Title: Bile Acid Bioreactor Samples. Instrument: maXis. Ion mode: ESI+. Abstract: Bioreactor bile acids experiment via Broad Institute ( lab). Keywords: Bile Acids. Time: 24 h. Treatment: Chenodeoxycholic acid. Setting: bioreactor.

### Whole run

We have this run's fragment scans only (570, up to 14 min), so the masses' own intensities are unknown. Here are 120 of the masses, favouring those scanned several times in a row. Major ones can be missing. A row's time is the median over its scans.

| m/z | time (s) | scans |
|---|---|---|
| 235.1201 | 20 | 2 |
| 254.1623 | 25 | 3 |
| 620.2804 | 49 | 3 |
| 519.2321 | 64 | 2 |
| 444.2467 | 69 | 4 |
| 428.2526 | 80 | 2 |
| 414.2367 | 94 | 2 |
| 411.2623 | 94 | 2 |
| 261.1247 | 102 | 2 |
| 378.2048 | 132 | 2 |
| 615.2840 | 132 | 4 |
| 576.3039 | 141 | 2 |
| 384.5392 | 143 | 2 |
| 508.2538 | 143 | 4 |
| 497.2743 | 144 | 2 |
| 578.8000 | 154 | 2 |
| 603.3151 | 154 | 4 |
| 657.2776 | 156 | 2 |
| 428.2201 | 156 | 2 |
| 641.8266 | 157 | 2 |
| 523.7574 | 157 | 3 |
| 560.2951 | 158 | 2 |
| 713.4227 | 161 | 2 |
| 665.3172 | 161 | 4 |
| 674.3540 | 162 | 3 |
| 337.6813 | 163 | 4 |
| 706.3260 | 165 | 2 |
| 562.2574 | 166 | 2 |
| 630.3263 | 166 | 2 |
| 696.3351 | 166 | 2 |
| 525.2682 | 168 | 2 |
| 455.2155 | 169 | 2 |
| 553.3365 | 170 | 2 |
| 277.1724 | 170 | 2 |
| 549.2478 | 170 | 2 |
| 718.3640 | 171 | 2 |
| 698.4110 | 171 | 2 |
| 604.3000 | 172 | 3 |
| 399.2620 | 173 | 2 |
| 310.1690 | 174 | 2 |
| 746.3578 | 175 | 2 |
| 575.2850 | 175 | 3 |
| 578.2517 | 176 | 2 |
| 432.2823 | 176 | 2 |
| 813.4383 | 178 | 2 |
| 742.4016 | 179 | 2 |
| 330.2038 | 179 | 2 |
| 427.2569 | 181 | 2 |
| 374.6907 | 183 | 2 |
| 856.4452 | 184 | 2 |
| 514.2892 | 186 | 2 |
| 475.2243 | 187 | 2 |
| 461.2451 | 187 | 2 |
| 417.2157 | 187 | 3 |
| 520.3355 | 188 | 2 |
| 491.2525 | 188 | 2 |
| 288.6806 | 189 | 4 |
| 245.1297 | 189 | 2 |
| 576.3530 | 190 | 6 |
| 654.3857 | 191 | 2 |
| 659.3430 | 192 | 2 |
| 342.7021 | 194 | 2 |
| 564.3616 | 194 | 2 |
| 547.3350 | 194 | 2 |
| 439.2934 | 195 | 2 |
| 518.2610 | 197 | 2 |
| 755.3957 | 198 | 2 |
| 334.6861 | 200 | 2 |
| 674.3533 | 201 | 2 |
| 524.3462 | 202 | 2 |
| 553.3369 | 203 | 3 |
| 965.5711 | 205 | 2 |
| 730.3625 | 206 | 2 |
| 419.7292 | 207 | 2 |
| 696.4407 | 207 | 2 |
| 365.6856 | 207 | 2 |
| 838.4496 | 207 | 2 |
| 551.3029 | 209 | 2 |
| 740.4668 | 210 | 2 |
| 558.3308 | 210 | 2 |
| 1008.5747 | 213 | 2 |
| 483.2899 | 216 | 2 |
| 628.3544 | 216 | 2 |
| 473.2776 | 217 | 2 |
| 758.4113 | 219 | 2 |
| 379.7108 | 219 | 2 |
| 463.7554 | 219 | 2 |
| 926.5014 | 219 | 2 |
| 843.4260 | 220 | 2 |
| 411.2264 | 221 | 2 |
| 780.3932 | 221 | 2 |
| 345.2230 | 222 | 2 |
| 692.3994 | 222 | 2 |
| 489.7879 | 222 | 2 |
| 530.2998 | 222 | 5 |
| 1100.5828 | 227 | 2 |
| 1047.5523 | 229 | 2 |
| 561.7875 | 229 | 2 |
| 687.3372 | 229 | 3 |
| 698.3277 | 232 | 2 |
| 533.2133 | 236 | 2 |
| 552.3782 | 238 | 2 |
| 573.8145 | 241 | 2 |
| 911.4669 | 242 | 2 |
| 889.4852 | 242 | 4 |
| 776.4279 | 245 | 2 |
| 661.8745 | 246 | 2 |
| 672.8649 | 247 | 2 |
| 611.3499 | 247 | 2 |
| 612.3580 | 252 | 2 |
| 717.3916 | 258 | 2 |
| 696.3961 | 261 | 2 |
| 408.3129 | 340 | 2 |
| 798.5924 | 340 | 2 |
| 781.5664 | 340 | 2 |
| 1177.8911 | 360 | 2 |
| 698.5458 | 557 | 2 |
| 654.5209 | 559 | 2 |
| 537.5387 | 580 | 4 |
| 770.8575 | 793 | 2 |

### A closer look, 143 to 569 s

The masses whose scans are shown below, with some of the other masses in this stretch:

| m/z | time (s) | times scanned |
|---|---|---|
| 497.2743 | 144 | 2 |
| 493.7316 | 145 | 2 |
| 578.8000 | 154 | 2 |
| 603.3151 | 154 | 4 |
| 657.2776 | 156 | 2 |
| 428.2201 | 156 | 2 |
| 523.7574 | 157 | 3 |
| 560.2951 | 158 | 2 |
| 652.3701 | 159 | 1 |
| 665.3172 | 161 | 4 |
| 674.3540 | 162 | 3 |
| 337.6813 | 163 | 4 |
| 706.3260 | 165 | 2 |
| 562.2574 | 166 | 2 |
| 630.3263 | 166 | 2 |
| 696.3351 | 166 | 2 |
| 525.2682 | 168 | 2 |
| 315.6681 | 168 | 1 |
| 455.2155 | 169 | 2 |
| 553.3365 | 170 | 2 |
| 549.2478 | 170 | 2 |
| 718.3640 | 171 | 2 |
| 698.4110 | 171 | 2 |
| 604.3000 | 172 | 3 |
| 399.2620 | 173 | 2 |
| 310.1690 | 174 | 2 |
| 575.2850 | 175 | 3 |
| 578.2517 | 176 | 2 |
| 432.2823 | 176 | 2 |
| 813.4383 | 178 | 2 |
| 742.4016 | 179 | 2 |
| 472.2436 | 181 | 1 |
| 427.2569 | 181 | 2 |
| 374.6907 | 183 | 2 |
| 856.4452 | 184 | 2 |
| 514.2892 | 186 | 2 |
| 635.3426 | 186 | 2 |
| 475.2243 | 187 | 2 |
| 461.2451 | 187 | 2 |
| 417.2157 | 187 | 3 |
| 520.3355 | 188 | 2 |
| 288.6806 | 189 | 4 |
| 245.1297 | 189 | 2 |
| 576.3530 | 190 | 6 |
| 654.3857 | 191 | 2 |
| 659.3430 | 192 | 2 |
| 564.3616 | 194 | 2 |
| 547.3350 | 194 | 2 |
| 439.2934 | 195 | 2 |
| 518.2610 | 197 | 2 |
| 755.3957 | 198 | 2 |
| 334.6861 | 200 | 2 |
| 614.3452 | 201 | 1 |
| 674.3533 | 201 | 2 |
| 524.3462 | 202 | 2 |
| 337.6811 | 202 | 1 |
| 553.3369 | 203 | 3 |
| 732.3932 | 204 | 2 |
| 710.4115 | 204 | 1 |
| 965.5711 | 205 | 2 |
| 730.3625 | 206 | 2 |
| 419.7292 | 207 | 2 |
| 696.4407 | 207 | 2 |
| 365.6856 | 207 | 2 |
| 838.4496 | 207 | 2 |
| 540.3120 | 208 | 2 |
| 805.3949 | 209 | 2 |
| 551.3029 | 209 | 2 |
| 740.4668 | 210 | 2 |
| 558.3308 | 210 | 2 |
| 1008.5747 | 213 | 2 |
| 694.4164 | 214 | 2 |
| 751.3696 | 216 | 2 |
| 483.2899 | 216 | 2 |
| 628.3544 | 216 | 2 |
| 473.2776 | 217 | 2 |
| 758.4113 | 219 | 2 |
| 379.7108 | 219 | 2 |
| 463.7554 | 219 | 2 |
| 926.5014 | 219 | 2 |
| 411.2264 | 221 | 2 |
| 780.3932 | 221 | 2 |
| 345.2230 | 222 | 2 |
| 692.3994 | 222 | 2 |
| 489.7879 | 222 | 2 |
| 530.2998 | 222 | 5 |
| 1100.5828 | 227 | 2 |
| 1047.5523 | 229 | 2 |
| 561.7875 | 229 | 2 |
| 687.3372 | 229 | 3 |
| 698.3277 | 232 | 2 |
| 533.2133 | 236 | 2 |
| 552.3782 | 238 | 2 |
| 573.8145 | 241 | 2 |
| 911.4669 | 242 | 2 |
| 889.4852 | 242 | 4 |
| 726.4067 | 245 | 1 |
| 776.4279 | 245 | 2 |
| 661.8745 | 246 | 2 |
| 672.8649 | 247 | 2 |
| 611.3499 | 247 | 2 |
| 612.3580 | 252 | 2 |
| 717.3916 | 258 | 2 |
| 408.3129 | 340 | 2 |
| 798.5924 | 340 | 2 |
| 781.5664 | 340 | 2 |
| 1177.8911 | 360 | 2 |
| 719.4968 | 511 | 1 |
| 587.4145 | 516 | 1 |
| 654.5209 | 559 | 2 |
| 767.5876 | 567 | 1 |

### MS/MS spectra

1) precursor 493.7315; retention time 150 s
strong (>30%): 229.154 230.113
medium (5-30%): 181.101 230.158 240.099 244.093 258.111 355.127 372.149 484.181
No annotation.

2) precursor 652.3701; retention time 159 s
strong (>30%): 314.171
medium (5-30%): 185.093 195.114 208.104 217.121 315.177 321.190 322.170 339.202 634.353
C30H50N7O9+; most likely C30H49N7O9 as [M+H]+. No structure assigned. A better scan would help confirm this.
Ranked candidates for C30H49N7O9 [M+H]+: 7% CC(C)CC(NC(=O)C1CCCN1C(=O)C(N)CCC(N)=O)C(=O)N1CCCC1C(=O)N1CCCC1C(=O)NC(C(=O)O)C(C)O (in silico); 3% CCC(C)C(NC(=O)C1CCCN1C(=O)C(N)CCC(N)=O)C(=O)N1CCCC1C(=O)N1CCCC1C(=O)NC(C(=O)O)C(C)O (in silico); 90% none of these
Assigned peaks: 634.353 C30H48N7O8+; 322.170 C11H24N5O6+; 208.104 C5H14N5O4+; 195.114 C10H15N2O2+; 185.093 C8H13N2O3+

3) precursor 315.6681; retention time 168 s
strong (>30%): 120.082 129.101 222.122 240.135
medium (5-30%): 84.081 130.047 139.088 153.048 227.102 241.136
Small ions: 84.081 C5H10N+. Often a marker: 84.081 (lysine or pipecolate immonium); isomers are possible.

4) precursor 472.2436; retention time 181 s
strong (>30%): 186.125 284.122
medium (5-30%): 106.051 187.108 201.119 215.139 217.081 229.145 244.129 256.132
Ion formula probably C25H34N3O6+. This spectrum alone may not be enough to confirm it.
Assigned peaks: 284.122 C12H18N3O5+; 256.132 C16H18NO2+; 244.129 C10H18N3O4+; 229.145 C12H21O4+; 217.081 C8H13N2O5+; 215.139 C10H19N2O3+; 187.108 C8H15N2O3+; 106.051 C3H8NO3+

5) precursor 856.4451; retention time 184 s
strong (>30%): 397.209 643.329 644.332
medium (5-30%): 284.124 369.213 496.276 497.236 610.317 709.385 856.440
C37H62N9O14+; most likely C37H61N9O14 as [M+H]+. No structure assigned.
Ranked candidates for C37H61N9O14 [M+H]+: 7% CCC(C)C(NC(=O)C(CCC(=O)O)NC(=O)CNC(=O)C1CCCN1C(=O)C(NC(=O)C(N)CC(N)=O)C(C)C)C(=O)NC(C(=O)NC(CCC(=O)O)C(=O)O)C(C)C (in silico); 4% CC(C)CC(NC(=O)C(CCC(=O)O)NC(=O)CNC(=O)C1CCCN1C(=O)C(NC(=O)C(N)CC(N)=O)C(C)C)C(=O)NC(C(=O)NC(CCC(=O)O)C(=O)O)C(C)C (in silico); 89% none of these

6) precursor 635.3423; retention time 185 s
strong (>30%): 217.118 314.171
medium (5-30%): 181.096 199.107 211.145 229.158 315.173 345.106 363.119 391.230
C30H47N6O9+; most likely C30H46N6O9 as [M+H]+. No structure assigned. A better scan would help confirm this.
Assigned peaks: 363.119 C17H19N2O7+; 314.171 C14H24N3O5+; 229.158 C16H21O+; 211.145 C11H19N2O2+; 199.107 C9H15N2O3+; 181.096 C9H13N2O2+

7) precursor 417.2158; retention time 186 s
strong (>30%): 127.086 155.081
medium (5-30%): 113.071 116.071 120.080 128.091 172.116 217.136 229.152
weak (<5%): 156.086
C21H29N4O5+; most likely C21H28N4O5 as [M+H]+. No structure assigned. A better scan would help confirm this.
Ranked candidates for C21H28N4O5 [M+H]+: 15% NCC(=O)N1CCCC1C(=O)NC(Cc1ccccc1)C(=O)N1CCCC1C(=O)O (in silico); 85% none of these
Assigned peaks: 229.152 C11H21N2O3+; 155.081 C7H11N2O2+; 127.086 C6H11N2O+; 120.080 C8H10N+; 116.071 C5H10NO2+; 113.071 C5H9N2O+

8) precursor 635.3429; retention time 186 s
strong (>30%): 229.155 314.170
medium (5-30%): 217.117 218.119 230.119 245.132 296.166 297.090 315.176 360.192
Ion formula probably C30H47N6O9+.
Ranked candidates for C30H46N6O9 [M+H]+: 10% CC(C)CC(NC(=O)C1CCCN1C(=O)C1CCC(=O)N1)C(=O)N1CCCC1C(=O)N1CCCC1C(=O)NC(C(=O)O)C(C)O (in silico); 3% CCC(C)C(NC(=O)C1CCCN1C(=O)C1CCC(=O)N1)C(=O)N1CCCC1C(=O)N1CCCC1C(=O)NC(C(=O)O)C(C)O (in silico); 87% none of these
Assigned peaks: 296.166 C19H22NO2+; 245.132 C19H17+; 230.119 C14H16NO2+; 229.155 C11H21N2O3+

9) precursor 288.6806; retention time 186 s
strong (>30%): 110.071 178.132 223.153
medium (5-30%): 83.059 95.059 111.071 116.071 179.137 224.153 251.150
Unassigned.

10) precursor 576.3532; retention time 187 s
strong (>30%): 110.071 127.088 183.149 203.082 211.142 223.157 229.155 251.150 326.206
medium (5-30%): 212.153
C28H46N7O6+; most likely C28H45N7O6 as [M+H]+. No structure assigned. Likely class: Polypeptides. A better scan would help confirm this.
Assigned peaks: 229.155 C11H21N2O3+; 203.082 C11H11N2O2+; 183.149 C10H19N2O+; 127.088 C6H11N2O+; 110.071 C5H8N3+

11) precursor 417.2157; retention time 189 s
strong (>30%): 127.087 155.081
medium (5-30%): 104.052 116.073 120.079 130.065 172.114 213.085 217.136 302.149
Ion formula probably C21H29N4O5+.
Ranked candidates for C21H28N4O5 [M+H]+: 8% NC(Cc1ccccc1)C(=O)N1CCCC1C(=O)NCC(=O)N1CCCC1C(=O)O; 6% NCC(=O)N1CCCC1C(=O)NC(Cc1ccccc1)C(=O)N1CCCC1C(=O)O (in silico); 3% CC=C(NC(=O)C(C)N)C(=O)NC(Cc1ccccc1)C(=O)N1CCCC1C(=O)O (in silico); 83% none of these
Assigned peaks: 302.149 C16H20N3O3+; 217.136 C13H17N2O+; 213.085 C9H13N2O4+; 155.081 C7H11N2O2+; 130.065 C9H8N+; 127.087 C6H11N2O+

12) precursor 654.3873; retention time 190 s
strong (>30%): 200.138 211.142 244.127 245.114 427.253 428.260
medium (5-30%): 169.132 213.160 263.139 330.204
Ion formula probably C31H53N6O9+. The selected precursor is its M+1 isotope peak.

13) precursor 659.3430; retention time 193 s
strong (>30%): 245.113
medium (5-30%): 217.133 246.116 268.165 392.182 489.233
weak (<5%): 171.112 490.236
Likely CC(NC(=O)C(N)C(C)C)C(=O)N1CCCC1C(=O)NC(Cc1ccccc1)C(=O)N1CCCC1C(=O)NC(CCC(=O)O)C(=O)O or a close isomer (C32H46N6O9, [M+H]+).
Assigned peaks: 268.165 C13H22N3O3+; 217.133 C13H17N2O+

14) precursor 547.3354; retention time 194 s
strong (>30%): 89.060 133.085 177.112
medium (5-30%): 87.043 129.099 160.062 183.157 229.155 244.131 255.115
Likely dodecaethylene glycol, OCCOCCOCCOCCOCCOCCOCCOCCOCCOCCOCCOCCO (C24H50O13, [M+H]+). Likely class: Organooxygen compounds.
Ranked candidates for C24H50O13 [M+H]+: 83% dodecaethylene glycol, OCCOCCOCCOCCOCCOCCOCCOCCOCCOCCOCCOCCO; 17% none of these
Assigned peaks: 255.115 C20H15+; 177.112 C8H17O4+ from *CCOCCOCCOCCO; 133.085 C6H13O3+ from *CCOCCOCCO; 89.060 C4H9O2+ from *CCOCCO; 87.043 C4H7O2+

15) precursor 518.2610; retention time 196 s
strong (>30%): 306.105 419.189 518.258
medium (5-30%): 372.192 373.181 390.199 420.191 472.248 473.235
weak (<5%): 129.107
C23H37N5NaO7+; most likely C23H37N5O7 as [M+Na]+. No structure assigned.
Assigned peaks: 518.258 precursor; 473.235 C22H34N4NaO6+; 472.248 C22H35N5NaO5+

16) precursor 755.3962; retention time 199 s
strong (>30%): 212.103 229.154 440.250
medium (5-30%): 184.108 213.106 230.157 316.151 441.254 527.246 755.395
C33H55N8O12+; most likely C33H54N8O12 as [M+H]+. No structure assigned.
Assigned peaks: 755.395 precursor; 212.103 C9H14N3O3+; 184.108 C8H14N3O2+

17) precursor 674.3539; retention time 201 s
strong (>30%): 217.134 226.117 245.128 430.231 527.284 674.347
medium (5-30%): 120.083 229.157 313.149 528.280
Likely CC(C)C(NC(=O)C(CO)NC(=O)C(CCC(N)=O)NC(=O)C1CCCN1C(=O)C1CCCN1C(=O)C(N)Cc1ccccc1)C(=O)O or a close isomer (C32H47N7O9, [M+H]+).
Assigned peaks: 674.347 precursor; 245.128 C14H17N2O2+; 229.157 C16H21O+; 217.134 C13H17N2O+

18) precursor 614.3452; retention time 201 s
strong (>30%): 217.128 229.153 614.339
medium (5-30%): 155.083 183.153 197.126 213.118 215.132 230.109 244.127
Not annotated.

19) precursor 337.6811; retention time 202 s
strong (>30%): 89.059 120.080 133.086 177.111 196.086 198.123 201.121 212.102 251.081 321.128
Small ions: 89.059 C4H9O2+. Often a marker: 89.059 (polyethylene glycol unit); isomers are possible.

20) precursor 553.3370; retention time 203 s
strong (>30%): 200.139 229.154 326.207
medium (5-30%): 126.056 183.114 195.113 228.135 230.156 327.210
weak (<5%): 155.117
[M+H]+ of C26H44N6O7; a weak lead is CCC(C)C(NC(=O)C(N)CC(N)=O)C(=O)N1CCCC1C(=O)N1CCCC1C(=O)NC(CC(C)C)C(=O)O or something close to it. A better scan would help confirm this.
Assigned peaks: 229.154 C11H21N2O3+; 228.135 C10H18N3O3+; 200.139 C9H18N3O2+; 195.113 C10H15N2O2+; 183.114 C9H15N2O2+; 126.056 C6H8NO2+

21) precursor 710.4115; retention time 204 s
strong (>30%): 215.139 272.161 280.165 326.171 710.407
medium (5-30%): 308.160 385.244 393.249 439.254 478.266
[M+H]+ of C33H55N7O10; a weak lead is CC(C)CC(NC(=O)C(NC(=O)C1CCCN1C(=O)C(N)CCC(=O)O)C(C)C)C(=O)NCC(=O)N1CCCC1C(=O)NC(C(=O)O)C(C)C or something close to it.
Assigned peaks: 710.407 precursor; 280.165 C14H22N3O3+; 215.139 C10H19N2O3+

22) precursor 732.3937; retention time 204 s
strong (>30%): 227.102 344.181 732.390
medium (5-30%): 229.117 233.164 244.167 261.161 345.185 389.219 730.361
Elutes with scan 21, and the two masses fit one molecule, C33H55N7O10, as [M+H]+ there and [M+Na]+ here. [M+Na]+ of C33H55N7O10; a weak lead is CC(C)CC(NC(=O)C(NC(=O)C1CCCN1C(=O)C(N)CCC(=O)O)C(C)C)C(=O)NCC(=O)N1CCCC1C(=O)NC(C(=O)O)C(C)C or something close to it. Another ion of the same compound would help confirm this.

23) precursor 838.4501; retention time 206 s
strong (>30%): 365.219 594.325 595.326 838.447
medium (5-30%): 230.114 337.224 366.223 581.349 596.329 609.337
[M+H]+ of C41H59N9O10; a weak lead is CCC(C)C(NC(=O)C1CCCN1C(=O)CNC(=O)C1CCCN1C(=O)C(Cc1ccccc1)NC(=O)C1CCCN1)C(=O)N1CCCC1C(=O)NC(CC(N)=O)C(=O)O or something close to it.

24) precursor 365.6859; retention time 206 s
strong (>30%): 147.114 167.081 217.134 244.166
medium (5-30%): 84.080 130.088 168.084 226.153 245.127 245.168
Small ions: 130.088 C6H12NO2+, 84.080 C5H10N+.

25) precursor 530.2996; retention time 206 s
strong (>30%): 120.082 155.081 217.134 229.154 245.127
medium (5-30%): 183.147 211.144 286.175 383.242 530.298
C27H40N5O6+; most likely C27H39N5O6 as [M+H]+. No structure assigned. Likely class: Polypeptides. A better scan would help confirm this.
Ranked candidates for C27H39N5O6 [M+H]+: 26% CCC(C)C(NC(=O)C1CCCN1C(=O)CNC(=O)C1CCCN1C(=O)C(N)Cc1ccccc1)C(=O)O; 5% CC(C)CC(NC(=O)C1CCCN1C(=O)CNC(=O)C1CCCN1C(=O)C(N)Cc1ccccc1)C(=O)O (in silico); 69% none of these
Assigned peaks: 530.298 precursor; 229.154 C11H21N2O3+; 217.134 C13H17N2O+; 211.144 C11H19N2O2+; 155.081 C7H11N2O2+; 120.082 C8H10N+

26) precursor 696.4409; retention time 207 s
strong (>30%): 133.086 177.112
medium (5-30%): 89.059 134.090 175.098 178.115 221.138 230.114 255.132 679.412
Likely HO-PEG15-OH, OCCOCCOCCOCCOCCOCCOCCOCCOCCOCCOCCOCCOCCOCCOCCO (C30H62O16, [M+NH4]+). Likely class: Organooxygen compounds.
Ranked candidates for C30H62O16 [M+NH4]+: 72% HO-PEG15-OH, OCCOCCOCCOCCOCCOCCOCCOCCOCCOCCOCCOCCOCCOCCOCCO; 28% none of these
Assigned peaks: 679.412 C30H63O16+; 221.138 C10H21O5+ from *CCOCCOCCOCCOCCO; 177.112 C8H17O4+ from *CCOCCOCCOCCO; 175.098 C8H15O4+; 133.086 C6H13O3+ from *CCOCCOCCO; 89.059 C4H9O2+ from *CCOCCO

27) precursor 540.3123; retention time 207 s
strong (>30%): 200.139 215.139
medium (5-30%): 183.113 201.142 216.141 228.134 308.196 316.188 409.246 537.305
Ion formula probably C29H42N5O5+. Another ion of the same compound would help confirm this.
Assigned peaks: 308.196 C16H26N3O3+; 228.134 C10H18N3O3+; 215.139 C10H19N2O3+; 200.139 C9H18N3O2+; 183.113 C9H15N2O2+

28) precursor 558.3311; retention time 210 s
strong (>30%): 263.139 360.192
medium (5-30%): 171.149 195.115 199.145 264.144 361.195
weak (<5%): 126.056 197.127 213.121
Likely CC(C)C(N)C(=O)NC(C(=O)N1CCCC1C(=O)N1CCCC1C(=O)NC(Cc1ccccc1)C(=O)O)C(C)C or a close isomer (C29H43N5O6, [M+H]+). Likely class: Polypeptides.
Assigned peaks: 263.139 C14H19N2O3+; 199.145 C10H19N2O2+; 171.149 C9H19N2O+

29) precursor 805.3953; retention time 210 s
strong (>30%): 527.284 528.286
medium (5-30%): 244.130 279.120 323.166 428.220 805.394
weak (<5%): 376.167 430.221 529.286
C37H57N8O10S+; most likely C37H56N8O10S as [M+H]+. No structure assigned.
Ranked candidates for C37H56N8O10S [M+H]+: 21% CSCCC(N)C(=O)NC(Cc1ccccc1)C(=O)N1CCCC1C(=O)N1CCCC1C(=O)NC(CCC(N)=O)C(=O)NC(CO)C(=O)NC(C(=O)O)C(C)C (in silico); 79% none of these

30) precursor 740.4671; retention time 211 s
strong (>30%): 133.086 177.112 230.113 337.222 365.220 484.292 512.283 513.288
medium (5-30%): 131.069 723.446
Ion formula probably C32H70NO17+.
Assigned peaks: 337.222 C16H33O7+; 177.112 C8H17O4+; 133.086 C6H13O3+; 131.069 C6H11O3+

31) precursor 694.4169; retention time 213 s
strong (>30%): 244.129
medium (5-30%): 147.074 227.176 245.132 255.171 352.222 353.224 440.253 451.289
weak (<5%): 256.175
C33H56N7O9+; most likely C33H55N7O9 as [M+H]+. No structure assigned.
Assigned peaks: 255.171 C13H23N2O3+; 227.176 C12H23N2O2+

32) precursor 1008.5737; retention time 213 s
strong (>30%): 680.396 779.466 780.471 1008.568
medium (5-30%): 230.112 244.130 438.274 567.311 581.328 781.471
[M+H]+ of C46H77N11O14; a weak lead is CCC(C)C(NC(=O)C(CCC(=O)O)NC(=O)C(CC(C)C)NC(=O)C(CCC(N)=O)NC(=O)C1CCCN1C(=O)C(N)C(C)C)C(=O)NC(C(=O)N1CCCC1C(=O)NC(CC(N)=O)C(=O)O)C(C)C or something close to it.
Ranked candidates for C46H77N11O14 [M+H]+: 41% CCC(C)C(NC(=O)C(CCC(=O)O)NC(=O)C(CC(C)C)NC(=O)C(CCC(N)=O)NC(=O)C1CCCN1C(=O)C(N)C(C)C)C(=O)NC(C(=O)N1CCCC1C(=O)NC(CC(N)=O)C(=O)O)C(C)C; 59% none of these

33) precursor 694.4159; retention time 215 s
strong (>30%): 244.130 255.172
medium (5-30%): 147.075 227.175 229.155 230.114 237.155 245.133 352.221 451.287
C33H56N7O9+; most likely C33H55N7O9 as [M+H]+. No structure assigned.
Assigned peaks: 237.155 C8H21N4O4+; 229.155 C11H21N2O3+; 227.175 C12H23N2O2+; 147.075 C5H11N2O3+

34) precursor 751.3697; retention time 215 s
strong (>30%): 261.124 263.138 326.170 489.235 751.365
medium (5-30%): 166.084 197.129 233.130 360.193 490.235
Likely CC(C)C(NC(=O)C1CCCN1C(=O)C(N)Cc1ccc(O)cc1)C(=O)NC(CCC(=O)O)C(=O)N1CCCC1C(=O)NC(Cc1ccccc1)C(=O)O or a close isomer (C38H50N6O10, [M+H]+). Likely class: Carboxylic acids and derivatives.
Assigned peaks: 751.365 precursor; 263.138 C14H19N2O3+; 261.124 C14H17N2O3+; 197.129 C10H17N2O2+

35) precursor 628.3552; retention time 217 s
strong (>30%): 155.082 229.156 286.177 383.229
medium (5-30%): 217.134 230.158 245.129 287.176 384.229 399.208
[M+H]+ of C32H46N6O7; a weak lead is Isoleucine, L-prolyl-phenylalanyl-prolylglycyl-prolyl-, CCC(C)C(NC(=O)C1CCCN1C(=O)CNC(=O)C1CCCN1C(=O)C(Cc1ccccc1)NC(=O)C1CCCN1)C(=O)O or something close to it. The selected precursor is its M+1 isotope peak.

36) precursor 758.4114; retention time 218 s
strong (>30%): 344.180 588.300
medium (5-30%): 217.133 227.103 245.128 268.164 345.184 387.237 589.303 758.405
C37H56N7O10+; most likely C37H55N7O10 as [M+H]+. No structure assigned. Likely class: Carboxylic acids and derivatives.
Ranked candidates for C37H55N7O10 [M+H]+: 22% CC(NC(=O)C(N)C(C)C)C(=O)N1CCCC1C(=O)NC(Cc1ccccc1)C(=O)N1CCCC1C(=O)NC(CCC(=O)O)C(=O)NC(C(=O)O)C(C)C (in silico); 78% none of these
Assigned peaks: 758.405 precursor; 245.128 C14H17N2O2+; 217.133 C13H17N2O+

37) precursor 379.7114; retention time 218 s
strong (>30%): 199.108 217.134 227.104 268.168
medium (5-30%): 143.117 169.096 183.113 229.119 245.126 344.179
No confident match or formula.

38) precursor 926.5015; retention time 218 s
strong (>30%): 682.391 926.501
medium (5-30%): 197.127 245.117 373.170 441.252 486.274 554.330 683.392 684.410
C45H68N9O12+; most likely C45H67N9O12 as [M+H]+. No structure assigned. A better scan would help confirm this.

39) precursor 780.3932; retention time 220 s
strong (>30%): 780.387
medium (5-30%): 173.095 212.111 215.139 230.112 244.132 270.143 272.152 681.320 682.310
Comes out with scan 36, and together they fit one molecule, C37H55N7O10, as [M+H]+ there and [M+Na]+ here. That would make the ion C37H55N7NaO10+.

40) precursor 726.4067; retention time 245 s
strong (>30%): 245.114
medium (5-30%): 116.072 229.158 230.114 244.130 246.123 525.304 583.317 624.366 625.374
Small ions: 116.072 C5H10NO2+.

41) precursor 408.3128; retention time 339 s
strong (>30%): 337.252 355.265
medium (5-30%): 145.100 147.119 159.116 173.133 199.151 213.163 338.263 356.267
Likely 7alpha-hydroxy-3-oxo-5beta-cholan-24-oate, CC(CCC(=O)O)C1CCC2C3C(O)CC4CC(=O)CCC4(C)C3CCC12C or a close isomer (C24H38O4, [M+NH4]+).
Ranked candidates for C24H38O4 [M+NH4]+: 39% 7alpha-hydroxy-3-oxo-5beta-cholan-24-oate, CC(CCC(=O)O)C1CCC2C3C(O)CC4CC(=O)CCC4(C)C3CCC12C; 21% 12alpha-hydroxy-3-oxo-5beta-cholan-24-oate, CC(CCC(=O)O)C1CCC2C3CCC4CC(=O)CCC4(C)C3CC(O)C12C; 7% CC(CCC(=O)O)C1CCC2C3CC(=O)C4CC(O)CCC4(C)C3CCC12C; 4% 3beta-Hydroxy-11-oxo-5beta-cholan-24-oic Acid, CC(CCC(=O)O)C1CCC2C3CCC4CC(O)CCC4(C)C3C(=O)CC12C; 4% 1alpha-Hydroxy-3-oxo-5beta-cholan-24-oic Acid, CC(CCC(=O)O)C1CCC2C3CCC4CC(=O)CC(O)C4(C)C3CCC12C; 25% none of these
Assigned peaks: 355.265 C24H35O2+; 337.252 C24H33O+; 213.163 C16H21+; 173.133 C13H17+; 159.116 C12H15+; 145.100 C11H13+

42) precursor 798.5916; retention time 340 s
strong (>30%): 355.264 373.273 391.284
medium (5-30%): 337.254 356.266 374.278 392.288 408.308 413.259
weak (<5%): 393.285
Comes out with scan 41, and the two masses fit one molecule, C24H38O4, as [M+NH4]+ there and [2M+NH4]+ here. The ion is then C48H80NO8+.
Assigned peaks: 393.285 C20H41O7+; 391.284 C24H39O4+; 373.273 C24H37O3+; 355.264 C24H35O2+; 337.254 C24H33O+

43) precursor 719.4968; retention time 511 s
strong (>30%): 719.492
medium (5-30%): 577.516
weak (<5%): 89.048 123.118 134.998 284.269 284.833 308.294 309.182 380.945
Ion formula probably C36H72NaO12+. A better scan would help confirm this.

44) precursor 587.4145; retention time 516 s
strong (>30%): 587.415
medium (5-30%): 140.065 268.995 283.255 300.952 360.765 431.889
Composition C30H60NaO9+; not identified further. Another ion of the same compound would help confirm this.

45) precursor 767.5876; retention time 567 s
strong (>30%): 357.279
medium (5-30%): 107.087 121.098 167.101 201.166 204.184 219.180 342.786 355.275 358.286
C48H79O7+; most likely C48H78O7 as [M+H]+. No structure assigned.
Ranked candidates for C48H78O7 [M+H]+: 14% CC(CCC(=O)OC1CCC2(C)C(C1)CC(O)C1C2CCC2(C)C(C(C)CCC(=O)O)CCC12)C1CCC2C3C(O)CC4CC(O)CCC4(C)C3CCC12C; 4% CC(CCC(=O)O)C1CCC2C3C(O)CC4CC(OC(=O)CCC(C)C5CCC6C7CCC8CC(O)CCC8(C)C7CC(O)C56C)CCC4(C)C3CCC12C; 4% CC(CCC(=O)OC1CCC2(C)C(CCC3C2CC(O)C2(C)C(C(C)CCC(=O)O)CCC32)C1)C1CCC2C3CCC4CC(O)CCC4(C)C3CC(O)C12C; 3% CC(CCC(=O)OC1CCC2(C)C(CCC3C2CC(O)C2(C)C(C(C)CCC(=O)O)CCC32)C1)C1CCC2C3C(O)CC4CC(O)CCC4(C)C3CCC12C; 75% none of these
Assigned peaks: 357.279 C24H37O2+; 201.166 C15H21+; 107.087 C8H11+

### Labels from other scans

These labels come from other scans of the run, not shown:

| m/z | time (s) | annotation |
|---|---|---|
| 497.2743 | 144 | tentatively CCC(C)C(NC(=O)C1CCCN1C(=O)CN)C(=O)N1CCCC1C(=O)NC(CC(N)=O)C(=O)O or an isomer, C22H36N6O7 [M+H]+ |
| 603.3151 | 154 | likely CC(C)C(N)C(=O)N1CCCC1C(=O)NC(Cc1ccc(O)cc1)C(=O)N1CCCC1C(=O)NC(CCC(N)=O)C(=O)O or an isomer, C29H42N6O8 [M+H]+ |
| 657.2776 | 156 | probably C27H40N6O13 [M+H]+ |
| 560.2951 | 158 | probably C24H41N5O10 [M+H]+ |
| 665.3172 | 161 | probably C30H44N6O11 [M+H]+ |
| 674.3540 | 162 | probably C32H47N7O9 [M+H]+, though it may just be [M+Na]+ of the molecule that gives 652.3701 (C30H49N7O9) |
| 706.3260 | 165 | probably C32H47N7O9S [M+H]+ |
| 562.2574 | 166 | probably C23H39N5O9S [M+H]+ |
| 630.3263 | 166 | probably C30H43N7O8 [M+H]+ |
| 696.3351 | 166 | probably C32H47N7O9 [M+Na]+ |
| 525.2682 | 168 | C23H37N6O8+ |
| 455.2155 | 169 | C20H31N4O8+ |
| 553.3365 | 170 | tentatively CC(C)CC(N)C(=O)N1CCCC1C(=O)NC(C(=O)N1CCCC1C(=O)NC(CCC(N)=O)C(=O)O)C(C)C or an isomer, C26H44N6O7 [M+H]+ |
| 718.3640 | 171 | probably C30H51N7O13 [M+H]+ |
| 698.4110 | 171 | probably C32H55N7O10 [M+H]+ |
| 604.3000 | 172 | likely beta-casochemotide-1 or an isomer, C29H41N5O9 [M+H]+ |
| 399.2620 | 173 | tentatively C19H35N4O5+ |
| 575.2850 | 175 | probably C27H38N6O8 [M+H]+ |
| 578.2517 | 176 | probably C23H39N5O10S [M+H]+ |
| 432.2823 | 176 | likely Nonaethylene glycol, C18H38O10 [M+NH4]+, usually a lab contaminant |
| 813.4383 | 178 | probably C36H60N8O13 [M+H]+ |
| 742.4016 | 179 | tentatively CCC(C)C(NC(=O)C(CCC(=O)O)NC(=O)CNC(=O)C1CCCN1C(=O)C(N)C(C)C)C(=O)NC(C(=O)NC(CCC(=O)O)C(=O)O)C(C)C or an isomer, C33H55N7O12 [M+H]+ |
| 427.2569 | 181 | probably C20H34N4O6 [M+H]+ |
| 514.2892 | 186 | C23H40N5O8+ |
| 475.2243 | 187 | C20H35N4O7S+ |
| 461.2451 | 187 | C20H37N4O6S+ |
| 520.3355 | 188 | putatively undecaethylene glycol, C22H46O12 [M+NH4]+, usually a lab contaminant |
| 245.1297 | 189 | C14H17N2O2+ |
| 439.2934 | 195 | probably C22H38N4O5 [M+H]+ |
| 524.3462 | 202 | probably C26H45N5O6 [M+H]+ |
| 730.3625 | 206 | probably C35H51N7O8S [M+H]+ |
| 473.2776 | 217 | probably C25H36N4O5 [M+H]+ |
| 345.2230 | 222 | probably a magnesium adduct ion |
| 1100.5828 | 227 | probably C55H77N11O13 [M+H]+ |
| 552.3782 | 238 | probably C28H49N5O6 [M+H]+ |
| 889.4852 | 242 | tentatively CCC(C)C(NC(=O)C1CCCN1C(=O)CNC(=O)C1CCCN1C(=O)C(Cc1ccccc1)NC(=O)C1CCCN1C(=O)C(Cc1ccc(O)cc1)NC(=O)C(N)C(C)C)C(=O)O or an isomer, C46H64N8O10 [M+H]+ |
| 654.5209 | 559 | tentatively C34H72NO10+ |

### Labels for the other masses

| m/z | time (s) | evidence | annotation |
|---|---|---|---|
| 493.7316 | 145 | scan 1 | no label |
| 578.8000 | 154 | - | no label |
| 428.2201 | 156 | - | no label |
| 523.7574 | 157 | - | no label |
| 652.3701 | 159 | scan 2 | probably C30H49N7O9 [M+H]+ |
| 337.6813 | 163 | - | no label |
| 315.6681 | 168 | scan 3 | no label |
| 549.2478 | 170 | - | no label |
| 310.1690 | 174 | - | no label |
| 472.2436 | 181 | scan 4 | tentatively C25H34N3O6+ |
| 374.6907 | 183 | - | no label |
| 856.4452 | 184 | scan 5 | probably C37H61N9O14 [M+H]+ |
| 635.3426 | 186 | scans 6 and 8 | probably C30H46N6O9 [M+H]+ |
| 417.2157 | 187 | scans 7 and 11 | probably C21H28N4O5 [M+H]+ |
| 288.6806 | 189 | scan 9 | no label |
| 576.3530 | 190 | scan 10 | probably C28H45N7O6 [M+H]+ |
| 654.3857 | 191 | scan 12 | perhaps an isotope peak of C31H53N6O9+ |
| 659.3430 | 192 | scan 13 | likely CC(NC(=O)C(N)C(C)C)C(=O)N1CCCC1C(=O)NC(Cc1ccccc1)C(=O)N1CCCC1C(=O)NC(CCC(=O)O)C(=O)O or an isomer, C32H46N6O9 [M+H]+ |
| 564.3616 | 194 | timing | probably [M+NH4]+ of the molecule that gives 547.3350 (likely dodecaethylene glycol), usually a lab contaminant |
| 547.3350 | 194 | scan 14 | likely dodecaethylene glycol, C24H50O13 [M+H]+, usually a lab contaminant |
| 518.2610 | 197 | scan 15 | probably C23H37N5O7 [M+Na]+ |
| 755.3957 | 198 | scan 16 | probably C33H54N8O12 [M+H]+ |
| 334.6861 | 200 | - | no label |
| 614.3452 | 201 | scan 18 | no label |
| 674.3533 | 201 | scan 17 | likely CC(C)C(NC(=O)C(CO)NC(=O)C(CCC(N)=O)NC(=O)C1CCCN1C(=O)C1CCCN1C(=O)C(N)Cc1ccccc1)C(=O)O or an isomer, C32H47N7O9 [M+H]+ |
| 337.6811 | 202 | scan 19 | no label |
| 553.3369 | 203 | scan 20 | tentatively CCC(C)C(NC(=O)C(N)CC(N)=O)C(=O)N1CCCC1C(=O)N1CCCC1C(=O)NC(CC(C)C)C(=O)O or an isomer, C26H44N6O7 [M+H]+ |
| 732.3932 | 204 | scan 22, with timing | probably [M+Na]+ of the molecule that gives 710.4115 (C33H55N7O10) |
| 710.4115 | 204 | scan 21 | tentatively CC(C)CC(NC(=O)C(NC(=O)C1CCCN1C(=O)C(N)CCC(=O)O)C(C)C)C(=O)NCC(=O)N1CCCC1C(=O)NC(C(=O)O)C(C)C or an isomer, C33H55N7O10 [M+H]+ |
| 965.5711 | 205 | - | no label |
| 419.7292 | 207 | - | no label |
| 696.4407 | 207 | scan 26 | likely HO-PEG15-OH, C30H62O16 [M+NH4]+, usually a lab contaminant |
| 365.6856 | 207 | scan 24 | no label |
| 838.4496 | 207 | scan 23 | tentatively CCC(C)C(NC(=O)C1CCCN1C(=O)CNC(=O)C1CCCN1C(=O)C(Cc1ccccc1)NC(=O)C1CCCN1)C(=O)N1CCCC1C(=O)NC(CC(N)=O)C(=O)O or an isomer, C41H59N9O10 [M+H]+ |
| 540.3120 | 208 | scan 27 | tentatively C29H42N5O5+ |
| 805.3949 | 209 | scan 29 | probably C37H56N8O10S [M+H]+ |
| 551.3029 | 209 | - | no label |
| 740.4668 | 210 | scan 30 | tentatively C32H70NO17+ |
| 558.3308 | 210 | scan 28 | likely CC(C)C(N)C(=O)NC(C(=O)N1CCCC1C(=O)N1CCCC1C(=O)NC(Cc1ccccc1)C(=O)O)C(C)C or an isomer, C29H43N5O6 [M+H]+ |
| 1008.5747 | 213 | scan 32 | tentatively CCC(C)C(NC(=O)C(CCC(=O)O)NC(=O)C(CC(C)C)NC(=O)C(CCC(N)=O)NC(=O)C1CCCN1C(=O)C(N)C(C)C)C(=O)NC(C(=O)N1CCCC1C(=O)NC(CC(N)=O)C(=O)O)C(C)C or an isomer, C46H77N11O14 [M+H]+ |
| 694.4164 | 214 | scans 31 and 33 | probably C33H55N7O9 [M+H]+ |
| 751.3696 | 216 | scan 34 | likely CC(C)C(NC(=O)C1CCCN1C(=O)C(N)Cc1ccc(O)cc1)C(=O)NC(CCC(=O)O)C(=O)N1CCCC1C(=O)NC(Cc1ccccc1)C(=O)O or an isomer, C38H50N6O10 [M+H]+ |
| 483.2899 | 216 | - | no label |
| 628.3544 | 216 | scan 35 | perhaps an isotope peak of C32H47N6O7+ |
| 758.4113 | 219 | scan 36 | probably C37H55N7O10 [M+H]+ |
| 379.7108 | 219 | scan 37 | no label |
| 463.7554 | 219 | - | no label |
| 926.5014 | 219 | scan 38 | probably C45H67N9O12 [M+H]+ |
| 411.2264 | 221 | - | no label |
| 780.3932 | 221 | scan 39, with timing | probably [M+Na]+ of the molecule that gives 758.4113 (C37H55N7O10) |
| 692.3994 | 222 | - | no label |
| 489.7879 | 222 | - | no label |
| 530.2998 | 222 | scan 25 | probably C27H39N5O6 [M+H]+ |
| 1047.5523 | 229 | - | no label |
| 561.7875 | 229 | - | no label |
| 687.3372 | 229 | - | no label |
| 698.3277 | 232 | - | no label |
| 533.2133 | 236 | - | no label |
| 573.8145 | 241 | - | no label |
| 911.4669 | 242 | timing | probably [M+Na]+ of the molecule that gives 889.4852 (C46H64N8O10) |
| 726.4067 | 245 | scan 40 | no label |
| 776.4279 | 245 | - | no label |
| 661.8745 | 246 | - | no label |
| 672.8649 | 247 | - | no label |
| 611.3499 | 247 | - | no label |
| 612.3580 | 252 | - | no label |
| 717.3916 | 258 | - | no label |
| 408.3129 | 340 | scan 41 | likely 7alpha-hydroxy-3-oxo-5beta-cholan-24-oate or an isomer, C24H38O4 [M+NH4]+ |
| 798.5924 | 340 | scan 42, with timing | probably [2M+NH4]+ of the molecule that gives 408.3129 (likely 7alpha-hydroxy-3-oxo-5beta-cholan-24-oate or an isomer) |
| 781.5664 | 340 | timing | probably [2M+H]+ of the molecule that gives 408.3129 (likely 7alpha-hydroxy-3-oxo-5beta-cholan-24-oate or an isomer) |
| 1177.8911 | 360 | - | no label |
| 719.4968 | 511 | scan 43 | tentatively C36H72NaO12+ |
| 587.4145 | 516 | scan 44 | probably C30H60NaO9+ |
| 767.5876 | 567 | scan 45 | probably C48H78O7 [M+H]+ |

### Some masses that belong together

- At 194 s, 2 masses probably come from one molecule, likely dodecaethylene glycol (C24H50O13), usually a lab contaminant: 547.3350 [M+H]+ and 564.3616 [M+NH4]+.
- At 204 s, 2 masses probably come from one molecule, tentatively CC(C)CC(NC(=O)C(NC(=O)C1CCCN1C(=O)C(N)CCC(=O)O)C(C)C)C(=O)NCC(=O)N1CCCC1C(=O)NC(C(=O)O)C(C)C or an isomer (C33H55N7O10): 710.4115 [M+H]+ and 732.3932 [M+Na]+.
- At 219 s, 2 masses probably come from one molecule, C37H55N7O10: 758.4113 [M+H]+ and 780.3932 [M+Na]+.
- At 242 s, 2 masses probably come from one molecule, tentatively CCC(C)C(NC(=O)C1CCCN1C(=O)CNC(=O)C1CCCN1C(=O)C(Cc1ccccc1)NC(=O)C1CCCN1C(=O)C(Cc1ccc(O)cc1)NC(=O)C(N)C(C)C)C(=O)O or an isomer (C46H64N8O10): 889.4852 [M+H]+ and 911.4669 [M+Na]+.
- At 340 s, 3 masses probably come from one molecule, likely 7alpha-hydroxy-3-oxo-5beta-cholan-24-oate or an isomer (C24H38O4): 408.3129 [M+NH4]+, 781.5664 [2M+H]+ and 798.5924 [2M+NH4]+.